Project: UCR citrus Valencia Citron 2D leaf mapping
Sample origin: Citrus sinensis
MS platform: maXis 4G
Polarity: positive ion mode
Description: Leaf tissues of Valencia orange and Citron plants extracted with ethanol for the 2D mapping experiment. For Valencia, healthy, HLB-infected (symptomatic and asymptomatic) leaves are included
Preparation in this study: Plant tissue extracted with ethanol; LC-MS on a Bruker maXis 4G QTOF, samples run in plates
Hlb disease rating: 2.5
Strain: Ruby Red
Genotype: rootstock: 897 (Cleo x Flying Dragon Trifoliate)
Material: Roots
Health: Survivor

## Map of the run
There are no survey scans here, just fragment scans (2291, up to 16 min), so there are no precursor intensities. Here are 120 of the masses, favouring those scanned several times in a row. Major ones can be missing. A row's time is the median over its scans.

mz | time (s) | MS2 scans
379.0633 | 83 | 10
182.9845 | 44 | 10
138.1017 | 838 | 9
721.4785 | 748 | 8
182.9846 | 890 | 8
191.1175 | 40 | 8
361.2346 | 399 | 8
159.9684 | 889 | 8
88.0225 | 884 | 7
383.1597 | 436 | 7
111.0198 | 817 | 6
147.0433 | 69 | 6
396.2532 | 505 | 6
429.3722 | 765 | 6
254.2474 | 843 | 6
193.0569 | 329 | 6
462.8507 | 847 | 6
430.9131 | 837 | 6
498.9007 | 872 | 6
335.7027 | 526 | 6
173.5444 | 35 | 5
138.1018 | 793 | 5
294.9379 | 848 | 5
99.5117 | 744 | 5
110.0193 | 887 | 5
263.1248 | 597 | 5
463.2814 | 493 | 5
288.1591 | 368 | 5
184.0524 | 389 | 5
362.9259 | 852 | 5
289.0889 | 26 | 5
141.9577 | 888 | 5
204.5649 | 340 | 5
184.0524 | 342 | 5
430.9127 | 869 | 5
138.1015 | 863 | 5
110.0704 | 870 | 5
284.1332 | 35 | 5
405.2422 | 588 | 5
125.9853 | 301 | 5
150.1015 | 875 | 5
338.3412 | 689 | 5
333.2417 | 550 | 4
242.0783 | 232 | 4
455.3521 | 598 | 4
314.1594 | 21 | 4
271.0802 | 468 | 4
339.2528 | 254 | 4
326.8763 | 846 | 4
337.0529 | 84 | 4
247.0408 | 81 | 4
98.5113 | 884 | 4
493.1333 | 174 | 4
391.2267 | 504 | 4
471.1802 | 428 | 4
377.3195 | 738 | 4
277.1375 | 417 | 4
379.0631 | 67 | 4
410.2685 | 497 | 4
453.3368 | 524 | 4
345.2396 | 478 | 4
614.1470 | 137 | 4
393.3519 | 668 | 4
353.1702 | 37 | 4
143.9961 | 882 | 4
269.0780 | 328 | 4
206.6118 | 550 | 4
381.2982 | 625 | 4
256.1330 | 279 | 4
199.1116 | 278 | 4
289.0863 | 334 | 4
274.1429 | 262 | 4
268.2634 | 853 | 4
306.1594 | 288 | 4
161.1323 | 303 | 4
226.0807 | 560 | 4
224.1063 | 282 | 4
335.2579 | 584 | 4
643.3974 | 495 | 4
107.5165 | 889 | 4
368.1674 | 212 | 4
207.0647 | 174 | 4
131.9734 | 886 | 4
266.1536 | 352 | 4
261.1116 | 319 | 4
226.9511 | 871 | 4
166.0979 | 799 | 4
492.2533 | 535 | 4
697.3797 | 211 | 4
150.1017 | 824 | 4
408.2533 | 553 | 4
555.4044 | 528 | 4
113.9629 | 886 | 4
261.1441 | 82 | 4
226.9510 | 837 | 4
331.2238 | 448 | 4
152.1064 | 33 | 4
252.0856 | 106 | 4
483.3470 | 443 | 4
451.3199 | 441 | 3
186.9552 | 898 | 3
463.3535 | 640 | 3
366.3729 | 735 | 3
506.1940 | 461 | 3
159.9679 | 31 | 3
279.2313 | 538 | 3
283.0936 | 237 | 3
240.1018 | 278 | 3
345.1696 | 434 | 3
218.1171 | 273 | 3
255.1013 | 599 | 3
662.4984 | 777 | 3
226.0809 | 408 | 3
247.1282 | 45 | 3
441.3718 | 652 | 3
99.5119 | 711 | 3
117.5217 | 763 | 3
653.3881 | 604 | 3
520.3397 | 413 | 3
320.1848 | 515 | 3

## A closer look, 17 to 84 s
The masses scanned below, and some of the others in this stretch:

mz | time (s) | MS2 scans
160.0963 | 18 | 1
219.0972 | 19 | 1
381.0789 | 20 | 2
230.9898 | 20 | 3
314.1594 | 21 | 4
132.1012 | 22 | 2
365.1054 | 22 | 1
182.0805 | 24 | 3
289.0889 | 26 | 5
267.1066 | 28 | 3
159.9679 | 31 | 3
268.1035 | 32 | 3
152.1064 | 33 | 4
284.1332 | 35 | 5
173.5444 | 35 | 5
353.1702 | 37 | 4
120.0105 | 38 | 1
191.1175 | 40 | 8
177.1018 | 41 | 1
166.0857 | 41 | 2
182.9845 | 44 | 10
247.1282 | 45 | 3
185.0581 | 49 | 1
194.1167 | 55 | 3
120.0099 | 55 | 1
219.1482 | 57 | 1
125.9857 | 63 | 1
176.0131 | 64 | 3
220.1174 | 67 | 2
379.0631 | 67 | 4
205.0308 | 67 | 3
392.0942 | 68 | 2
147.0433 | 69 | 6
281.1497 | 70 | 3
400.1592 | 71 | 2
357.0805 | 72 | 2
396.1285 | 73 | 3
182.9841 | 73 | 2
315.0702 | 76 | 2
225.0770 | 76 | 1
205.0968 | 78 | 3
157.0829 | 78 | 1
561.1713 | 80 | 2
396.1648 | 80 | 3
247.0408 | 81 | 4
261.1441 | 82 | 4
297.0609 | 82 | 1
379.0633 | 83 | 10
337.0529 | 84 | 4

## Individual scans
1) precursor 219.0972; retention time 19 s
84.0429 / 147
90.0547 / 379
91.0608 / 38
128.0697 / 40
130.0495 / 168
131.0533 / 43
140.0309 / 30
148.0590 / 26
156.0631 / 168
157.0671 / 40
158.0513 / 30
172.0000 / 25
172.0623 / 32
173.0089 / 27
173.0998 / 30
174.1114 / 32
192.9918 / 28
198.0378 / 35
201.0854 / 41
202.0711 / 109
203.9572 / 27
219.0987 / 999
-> Losses from the precursor: NH3 to 202.0711, H2O to 201.0854, C5H7NO3 to 90.0547. Fragments with one fitting formula: 130.0495 C5H8NO3+, 128.0697 C6H10NO2+, 90.0547 C3H8NO2+. Formula: undetermined. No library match.

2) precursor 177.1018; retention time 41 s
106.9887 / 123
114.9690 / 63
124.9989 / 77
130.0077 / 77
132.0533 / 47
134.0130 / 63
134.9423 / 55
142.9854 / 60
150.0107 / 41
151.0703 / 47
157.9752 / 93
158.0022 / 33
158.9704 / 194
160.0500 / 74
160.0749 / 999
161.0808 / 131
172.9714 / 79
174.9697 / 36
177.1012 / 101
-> Likely formula C10H12N2O ([M+H]+, ion C10H13N2O+). Estimated probability 0.89.
Peak assignments: 177.1012 = C10H13N2O+ precursor; 160.0749 = C10H10NO+

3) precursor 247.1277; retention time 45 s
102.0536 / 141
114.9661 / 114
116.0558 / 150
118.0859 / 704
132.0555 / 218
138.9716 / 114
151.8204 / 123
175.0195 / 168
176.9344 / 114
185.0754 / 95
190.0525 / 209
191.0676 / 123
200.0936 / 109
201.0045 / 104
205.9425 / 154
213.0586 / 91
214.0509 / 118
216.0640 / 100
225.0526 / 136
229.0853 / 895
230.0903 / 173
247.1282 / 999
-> The ion is C10H19N2O5+. A better scan would help confirm this.

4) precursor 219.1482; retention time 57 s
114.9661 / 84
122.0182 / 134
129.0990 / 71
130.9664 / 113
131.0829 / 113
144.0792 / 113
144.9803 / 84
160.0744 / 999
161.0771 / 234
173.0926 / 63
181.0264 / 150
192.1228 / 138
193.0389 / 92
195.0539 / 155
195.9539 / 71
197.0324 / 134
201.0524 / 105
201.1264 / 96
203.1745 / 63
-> The ion is C13H19N2O+. A better scan would help confirm this. Much of the strong signal is not assigned to this ion.

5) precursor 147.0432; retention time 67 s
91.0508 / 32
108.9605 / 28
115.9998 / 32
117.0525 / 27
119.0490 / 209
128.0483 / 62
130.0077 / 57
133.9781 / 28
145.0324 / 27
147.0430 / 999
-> The ion is C9H7O2+. A better scan would help confirm this.

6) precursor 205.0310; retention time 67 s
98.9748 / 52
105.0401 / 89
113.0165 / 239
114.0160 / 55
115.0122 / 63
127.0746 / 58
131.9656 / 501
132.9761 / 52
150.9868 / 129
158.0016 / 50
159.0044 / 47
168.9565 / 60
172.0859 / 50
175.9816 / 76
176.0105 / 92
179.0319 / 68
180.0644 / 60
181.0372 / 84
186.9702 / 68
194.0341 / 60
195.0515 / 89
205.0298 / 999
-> Formula: undetermined. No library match.

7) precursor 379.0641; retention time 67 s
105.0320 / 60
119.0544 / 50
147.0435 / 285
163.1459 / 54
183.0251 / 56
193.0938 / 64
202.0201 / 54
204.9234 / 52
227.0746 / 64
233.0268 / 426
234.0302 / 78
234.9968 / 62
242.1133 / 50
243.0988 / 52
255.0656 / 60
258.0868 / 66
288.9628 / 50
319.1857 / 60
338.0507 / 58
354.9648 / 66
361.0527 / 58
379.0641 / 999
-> Best ion formula, uncertain: C15H16NaO10+. A better scan would help confirm this.

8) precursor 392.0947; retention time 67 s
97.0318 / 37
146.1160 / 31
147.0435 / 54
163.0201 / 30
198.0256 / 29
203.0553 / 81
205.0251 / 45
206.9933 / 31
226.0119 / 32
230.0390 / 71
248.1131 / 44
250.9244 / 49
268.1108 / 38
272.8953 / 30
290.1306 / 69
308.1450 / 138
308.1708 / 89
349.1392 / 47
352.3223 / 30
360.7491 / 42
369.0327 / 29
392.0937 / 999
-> The ion is C16H19NNaO9+. A better scan would help confirm this.

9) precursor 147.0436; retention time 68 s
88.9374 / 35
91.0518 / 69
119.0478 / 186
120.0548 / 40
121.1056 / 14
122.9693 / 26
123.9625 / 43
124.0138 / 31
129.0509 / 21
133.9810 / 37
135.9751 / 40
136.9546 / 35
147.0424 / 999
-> The ion is C9H7O2+.

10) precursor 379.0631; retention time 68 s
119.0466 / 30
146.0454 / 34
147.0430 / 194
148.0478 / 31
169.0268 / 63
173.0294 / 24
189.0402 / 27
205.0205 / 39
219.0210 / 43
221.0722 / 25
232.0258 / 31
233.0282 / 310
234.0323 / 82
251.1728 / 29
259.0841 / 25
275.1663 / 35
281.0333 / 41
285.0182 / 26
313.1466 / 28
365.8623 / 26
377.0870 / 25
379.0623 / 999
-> Best ion formula, uncertain: C15H16NaO10+. Estimated probability 0.60.
Peak assignments: 379.0623 = C15H16NaO10+ precursor; 233.0282 = C8H9O8+; 147.0430 = C9H7O2+; 119.0466 = C6H8NaO+
Candidates for C15H16O10 [M+Na]+, with the chance of each: Coumaroyl + C6H9O8, O=C(C=Cc1ccc(O)cc1)OC(C(=O)O)C(O)C(O)C(O)C(=O)O (21%); something else (79%)

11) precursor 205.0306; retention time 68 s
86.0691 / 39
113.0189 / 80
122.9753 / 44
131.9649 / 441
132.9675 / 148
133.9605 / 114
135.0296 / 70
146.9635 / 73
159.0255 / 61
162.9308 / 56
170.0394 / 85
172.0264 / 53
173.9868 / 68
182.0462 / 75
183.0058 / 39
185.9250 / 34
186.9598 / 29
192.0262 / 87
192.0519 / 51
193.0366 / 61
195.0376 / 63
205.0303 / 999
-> Best ion formula, uncertain: C6H10ClN4S+.

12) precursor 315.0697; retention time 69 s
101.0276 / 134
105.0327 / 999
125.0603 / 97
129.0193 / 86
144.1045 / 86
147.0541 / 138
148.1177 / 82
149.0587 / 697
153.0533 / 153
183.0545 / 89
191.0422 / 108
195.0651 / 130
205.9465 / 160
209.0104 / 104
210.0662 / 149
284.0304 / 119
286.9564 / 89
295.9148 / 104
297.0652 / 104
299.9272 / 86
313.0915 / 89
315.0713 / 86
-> [M+H]+ of C13H14O9; best candidate, uncertain: 2-benzoyloxy-3,4,5-trihydroxyhexanedioic acid, O=C(OC(C(=O)O)C(O)C(O)C(O)C(=O)O)c1ccccc1. A better scan would help confirm this. Estimated probability 0.59.
Peak assignments: 315.0713 = C13H15O9+ precursor; 195.0651 = C10H11O4+; 153.0533 = C8H9O3+; 149.0587 = C9H9O2+; 105.0327 = C7H5O+
Candidates for C13H14O9 [M+H]+, with the chance of each: 2-benzoyloxy-3,4,5-trihydroxyhexanedioic acid, O=C(OC(C(=O)O)C(O)C(O)C(O)C(=O)O)c1ccccc1 (59%); something else (41%)

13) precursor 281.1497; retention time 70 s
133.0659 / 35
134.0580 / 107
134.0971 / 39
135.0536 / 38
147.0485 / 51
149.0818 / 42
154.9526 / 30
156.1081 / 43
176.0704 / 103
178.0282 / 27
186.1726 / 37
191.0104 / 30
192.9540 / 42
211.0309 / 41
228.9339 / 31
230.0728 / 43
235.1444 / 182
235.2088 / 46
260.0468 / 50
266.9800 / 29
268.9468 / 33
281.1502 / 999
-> Losses from the precursor: CH2O2 to 235.1444. Fragments with one fitting formula: 149.0818 C7H9N4+. Formula: undetermined. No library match.

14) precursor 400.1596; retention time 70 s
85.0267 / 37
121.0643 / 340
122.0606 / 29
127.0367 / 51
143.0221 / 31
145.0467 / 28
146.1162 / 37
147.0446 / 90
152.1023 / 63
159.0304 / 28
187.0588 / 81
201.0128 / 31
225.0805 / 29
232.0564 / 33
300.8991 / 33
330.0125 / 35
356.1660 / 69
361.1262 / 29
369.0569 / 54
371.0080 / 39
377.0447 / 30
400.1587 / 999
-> Likely formula C18H25NO9 ([M+H]+, ion C18H26NO9+). Estimated probability 0.92. Class: Organooxygen compounds. A better scan would help confirm this.
Peak assignments: 400.1587 = C18H26NO9+ precursor; 187.0588 = C8H11O5+; 146.1162 = C7H16NO2+; 121.0643 = C8H9O+
Candidates for C18H25NO9 [M+H]+, with the chance of each: CNCCc1ccc(OC2OC(COC(=O)CC(=O)O)C(O)C(O)C2O)cc1 (in silico) (20%); something else (80%)

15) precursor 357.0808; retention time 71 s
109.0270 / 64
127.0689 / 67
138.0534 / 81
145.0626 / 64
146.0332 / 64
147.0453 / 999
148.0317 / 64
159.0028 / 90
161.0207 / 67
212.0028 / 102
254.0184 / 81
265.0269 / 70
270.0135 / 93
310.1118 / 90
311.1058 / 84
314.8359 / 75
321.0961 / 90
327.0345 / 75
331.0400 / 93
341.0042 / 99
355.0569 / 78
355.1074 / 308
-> The ion is C15H17O10+. A better scan would help confirm this.

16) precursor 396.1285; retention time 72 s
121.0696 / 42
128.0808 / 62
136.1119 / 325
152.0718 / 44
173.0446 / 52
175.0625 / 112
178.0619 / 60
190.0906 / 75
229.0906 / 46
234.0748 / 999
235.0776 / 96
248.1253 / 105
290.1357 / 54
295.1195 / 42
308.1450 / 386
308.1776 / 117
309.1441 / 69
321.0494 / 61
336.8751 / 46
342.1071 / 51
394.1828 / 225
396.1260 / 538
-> Likely formula C18H21NO9 ([M+H]+, ion C18H22NO9+). A better scan would help confirm this. Estimated probability 0.88.
Peak assignments: 396.1260 = C18H22NO9+ precursor; 234.0748 = C12H12NO4+; 175.0625 = C10H9NO2+•; 173.0446 = C7H9O5+; 136.1119 = C9H14N+

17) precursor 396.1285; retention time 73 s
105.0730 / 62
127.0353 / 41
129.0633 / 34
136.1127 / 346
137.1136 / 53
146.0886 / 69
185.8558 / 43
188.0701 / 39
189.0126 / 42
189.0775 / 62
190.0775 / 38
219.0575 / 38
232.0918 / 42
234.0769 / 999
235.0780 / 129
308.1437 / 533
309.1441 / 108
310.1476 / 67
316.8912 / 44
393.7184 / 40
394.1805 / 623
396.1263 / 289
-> The ion is C18H22NO9+. A better scan would help confirm this.

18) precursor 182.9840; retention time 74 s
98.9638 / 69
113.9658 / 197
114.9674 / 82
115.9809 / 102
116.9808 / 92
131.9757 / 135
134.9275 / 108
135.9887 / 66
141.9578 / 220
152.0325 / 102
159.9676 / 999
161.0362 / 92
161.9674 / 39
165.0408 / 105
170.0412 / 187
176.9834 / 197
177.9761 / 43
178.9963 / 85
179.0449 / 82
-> Likely inorganic or metal-containing ion. Estimated probability 0.65.

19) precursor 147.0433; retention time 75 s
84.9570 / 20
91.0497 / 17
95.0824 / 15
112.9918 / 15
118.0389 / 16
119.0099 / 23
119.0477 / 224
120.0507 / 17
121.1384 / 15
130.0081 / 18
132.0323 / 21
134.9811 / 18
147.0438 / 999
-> The ion is C9H7O2+. A better scan would help confirm this. Estimated probability 0.98.
Peak assignments: 147.0438 = C9H7O2+ precursor; 119.0477 = C8H7O+

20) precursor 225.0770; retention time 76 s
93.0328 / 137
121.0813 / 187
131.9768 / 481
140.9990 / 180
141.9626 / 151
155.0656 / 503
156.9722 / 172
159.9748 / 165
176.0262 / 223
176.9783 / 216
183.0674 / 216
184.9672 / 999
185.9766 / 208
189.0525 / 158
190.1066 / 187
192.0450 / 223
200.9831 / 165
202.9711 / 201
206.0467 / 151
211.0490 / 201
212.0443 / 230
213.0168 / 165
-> Losses from the precursor: C2H2O to 183.0674. Fragments with one fitting formula: 93.0328 C6H5O+. Formula: undetermined. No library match.

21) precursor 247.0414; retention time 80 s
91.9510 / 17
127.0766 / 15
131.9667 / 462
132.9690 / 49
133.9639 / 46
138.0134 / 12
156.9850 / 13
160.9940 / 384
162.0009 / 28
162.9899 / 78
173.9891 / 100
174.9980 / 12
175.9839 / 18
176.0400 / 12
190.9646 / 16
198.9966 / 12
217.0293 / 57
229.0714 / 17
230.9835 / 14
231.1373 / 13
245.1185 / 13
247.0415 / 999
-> Likely Thiamethoxam desnitro, CN1COCN(Cc2cnc(Cl)s2)C1=N (C8H11ClN4OS, [M+H]+). A better scan would help confirm this. Estimated probability 0.74.
Peak assignments: 247.0415 = C8H12ClN4OS+ precursor; 217.0293 = C7H10ClN4S+; 131.9667 = C4H3ClNS+ from *Cc1cnc(Cl)s1
Candidates for C8H11ClN4OS [M+H]+, with the chance of each: Thiamethoxam desnitro, CN1COCN(Cc2cnc(Cl)s2)C1=N (74%); something else (26%)

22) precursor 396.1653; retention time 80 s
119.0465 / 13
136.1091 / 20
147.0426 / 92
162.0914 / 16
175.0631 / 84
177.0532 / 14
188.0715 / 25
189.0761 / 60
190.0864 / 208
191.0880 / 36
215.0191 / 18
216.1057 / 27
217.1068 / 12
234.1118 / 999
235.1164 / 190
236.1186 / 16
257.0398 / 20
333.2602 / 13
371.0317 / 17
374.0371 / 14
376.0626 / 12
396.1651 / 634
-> Best ion formula, uncertain: C19H26NO8+. A better scan would help confirm this. Estimated probability 0.51.
Peak assignments: 234.1118 = C13H16NO3+; 190.0864 = C11H12NO2+; 147.0426 = C9H7O2+

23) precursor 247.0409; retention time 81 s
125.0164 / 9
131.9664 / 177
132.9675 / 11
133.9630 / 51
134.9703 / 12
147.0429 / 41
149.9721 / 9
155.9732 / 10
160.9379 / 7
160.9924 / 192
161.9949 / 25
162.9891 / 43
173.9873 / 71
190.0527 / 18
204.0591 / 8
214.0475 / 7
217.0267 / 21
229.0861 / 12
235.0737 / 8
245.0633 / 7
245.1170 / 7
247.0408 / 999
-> Likely Thiamethoxam desnitro, CN1COCN(Cc2cnc(Cl)s2)C1=N or a close isomer (C8H11ClN4OS, [M+H]+). Estimated probability 0.74.
Peak assignments: 247.0408 = C8H12ClN4OS+ precursor; 173.9873 = C5H5ClN3S+; 160.9924 = C5H6ClN2S+; 147.0429 = C4H8ClN4+; 131.9664 = C4H3ClNS+; 125.0164 = C5H5N2S+
Candidates for C8H11ClN4OS [M+H]+, with the chance of each: Thiamethoxam desnitro, CN1COCN(Cc2cnc(Cl)s2)C1=N (42%); something else (58%)

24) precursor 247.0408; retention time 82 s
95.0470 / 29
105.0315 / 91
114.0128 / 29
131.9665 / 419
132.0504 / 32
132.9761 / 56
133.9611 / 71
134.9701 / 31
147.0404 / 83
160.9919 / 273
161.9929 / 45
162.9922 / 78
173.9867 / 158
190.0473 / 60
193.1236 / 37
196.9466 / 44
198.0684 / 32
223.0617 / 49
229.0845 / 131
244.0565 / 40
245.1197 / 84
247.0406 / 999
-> Likely Thiamethoxam desnitro, CN1COCN(Cc2cnc(Cl)s2)C1=N (C8H11ClN4OS, [M+H]+).

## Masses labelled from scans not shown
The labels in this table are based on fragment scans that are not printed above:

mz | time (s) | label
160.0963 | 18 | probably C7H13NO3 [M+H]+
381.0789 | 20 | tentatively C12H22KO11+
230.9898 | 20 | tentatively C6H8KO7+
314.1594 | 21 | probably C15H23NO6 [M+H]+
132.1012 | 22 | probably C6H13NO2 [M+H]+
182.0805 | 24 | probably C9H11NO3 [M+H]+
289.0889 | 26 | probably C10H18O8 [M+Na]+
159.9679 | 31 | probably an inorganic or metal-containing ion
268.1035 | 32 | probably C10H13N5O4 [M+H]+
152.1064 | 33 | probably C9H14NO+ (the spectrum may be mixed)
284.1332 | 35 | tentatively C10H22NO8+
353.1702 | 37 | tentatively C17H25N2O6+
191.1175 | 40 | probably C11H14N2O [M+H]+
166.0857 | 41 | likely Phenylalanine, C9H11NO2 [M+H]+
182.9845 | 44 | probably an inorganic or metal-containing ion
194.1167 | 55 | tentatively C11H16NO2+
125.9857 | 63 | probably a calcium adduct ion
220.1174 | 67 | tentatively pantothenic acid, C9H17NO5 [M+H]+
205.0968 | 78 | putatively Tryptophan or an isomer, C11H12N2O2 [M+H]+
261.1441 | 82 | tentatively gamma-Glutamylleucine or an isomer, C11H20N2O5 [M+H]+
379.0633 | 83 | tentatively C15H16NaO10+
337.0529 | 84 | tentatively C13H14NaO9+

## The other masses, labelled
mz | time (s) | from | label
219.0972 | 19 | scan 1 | unknown
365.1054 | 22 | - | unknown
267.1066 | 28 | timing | probably [M+H]+ of the molecule that gives 289.0889 (C10H18O8)
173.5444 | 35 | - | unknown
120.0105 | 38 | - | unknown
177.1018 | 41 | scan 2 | probably C10H12N2O [M+H]+
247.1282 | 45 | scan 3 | probably C10H19N2O5+
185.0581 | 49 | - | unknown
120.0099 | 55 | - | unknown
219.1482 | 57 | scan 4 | probably C13H19N2O+ (the spectrum may be mixed)
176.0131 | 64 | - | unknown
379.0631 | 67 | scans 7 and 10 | tentatively C15H16NaO10+
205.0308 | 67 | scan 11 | tentatively C6H10ClN4S+
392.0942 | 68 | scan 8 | probably C16H19NNaO9+
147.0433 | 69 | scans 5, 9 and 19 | probably C9H7O2+
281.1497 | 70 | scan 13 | unknown
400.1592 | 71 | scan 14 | probably C18H25NO9 [M+H]+
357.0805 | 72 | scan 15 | probably C15H17O10+
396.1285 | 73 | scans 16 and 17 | probably C18H21NO9 [M+H]+
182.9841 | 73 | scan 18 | probably an inorganic or metal-containing ion
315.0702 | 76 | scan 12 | tentatively 2-benzoyloxy-3,4,5-trihydroxyhexanedioic acid, C13H14O9 [M+H]+
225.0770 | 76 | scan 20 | unknown
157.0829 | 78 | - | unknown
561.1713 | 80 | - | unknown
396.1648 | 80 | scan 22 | tentatively C19H26NO8+
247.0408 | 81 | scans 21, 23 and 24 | likely Thiamethoxam desnitro, C8H11ClN4OS [M+H]+
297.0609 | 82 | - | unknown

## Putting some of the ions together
- At 26 s, 2 masses probably come from one molecule, C10H18O8: 289.0889 [M+Na]+ and 267.1066 [M+H]+.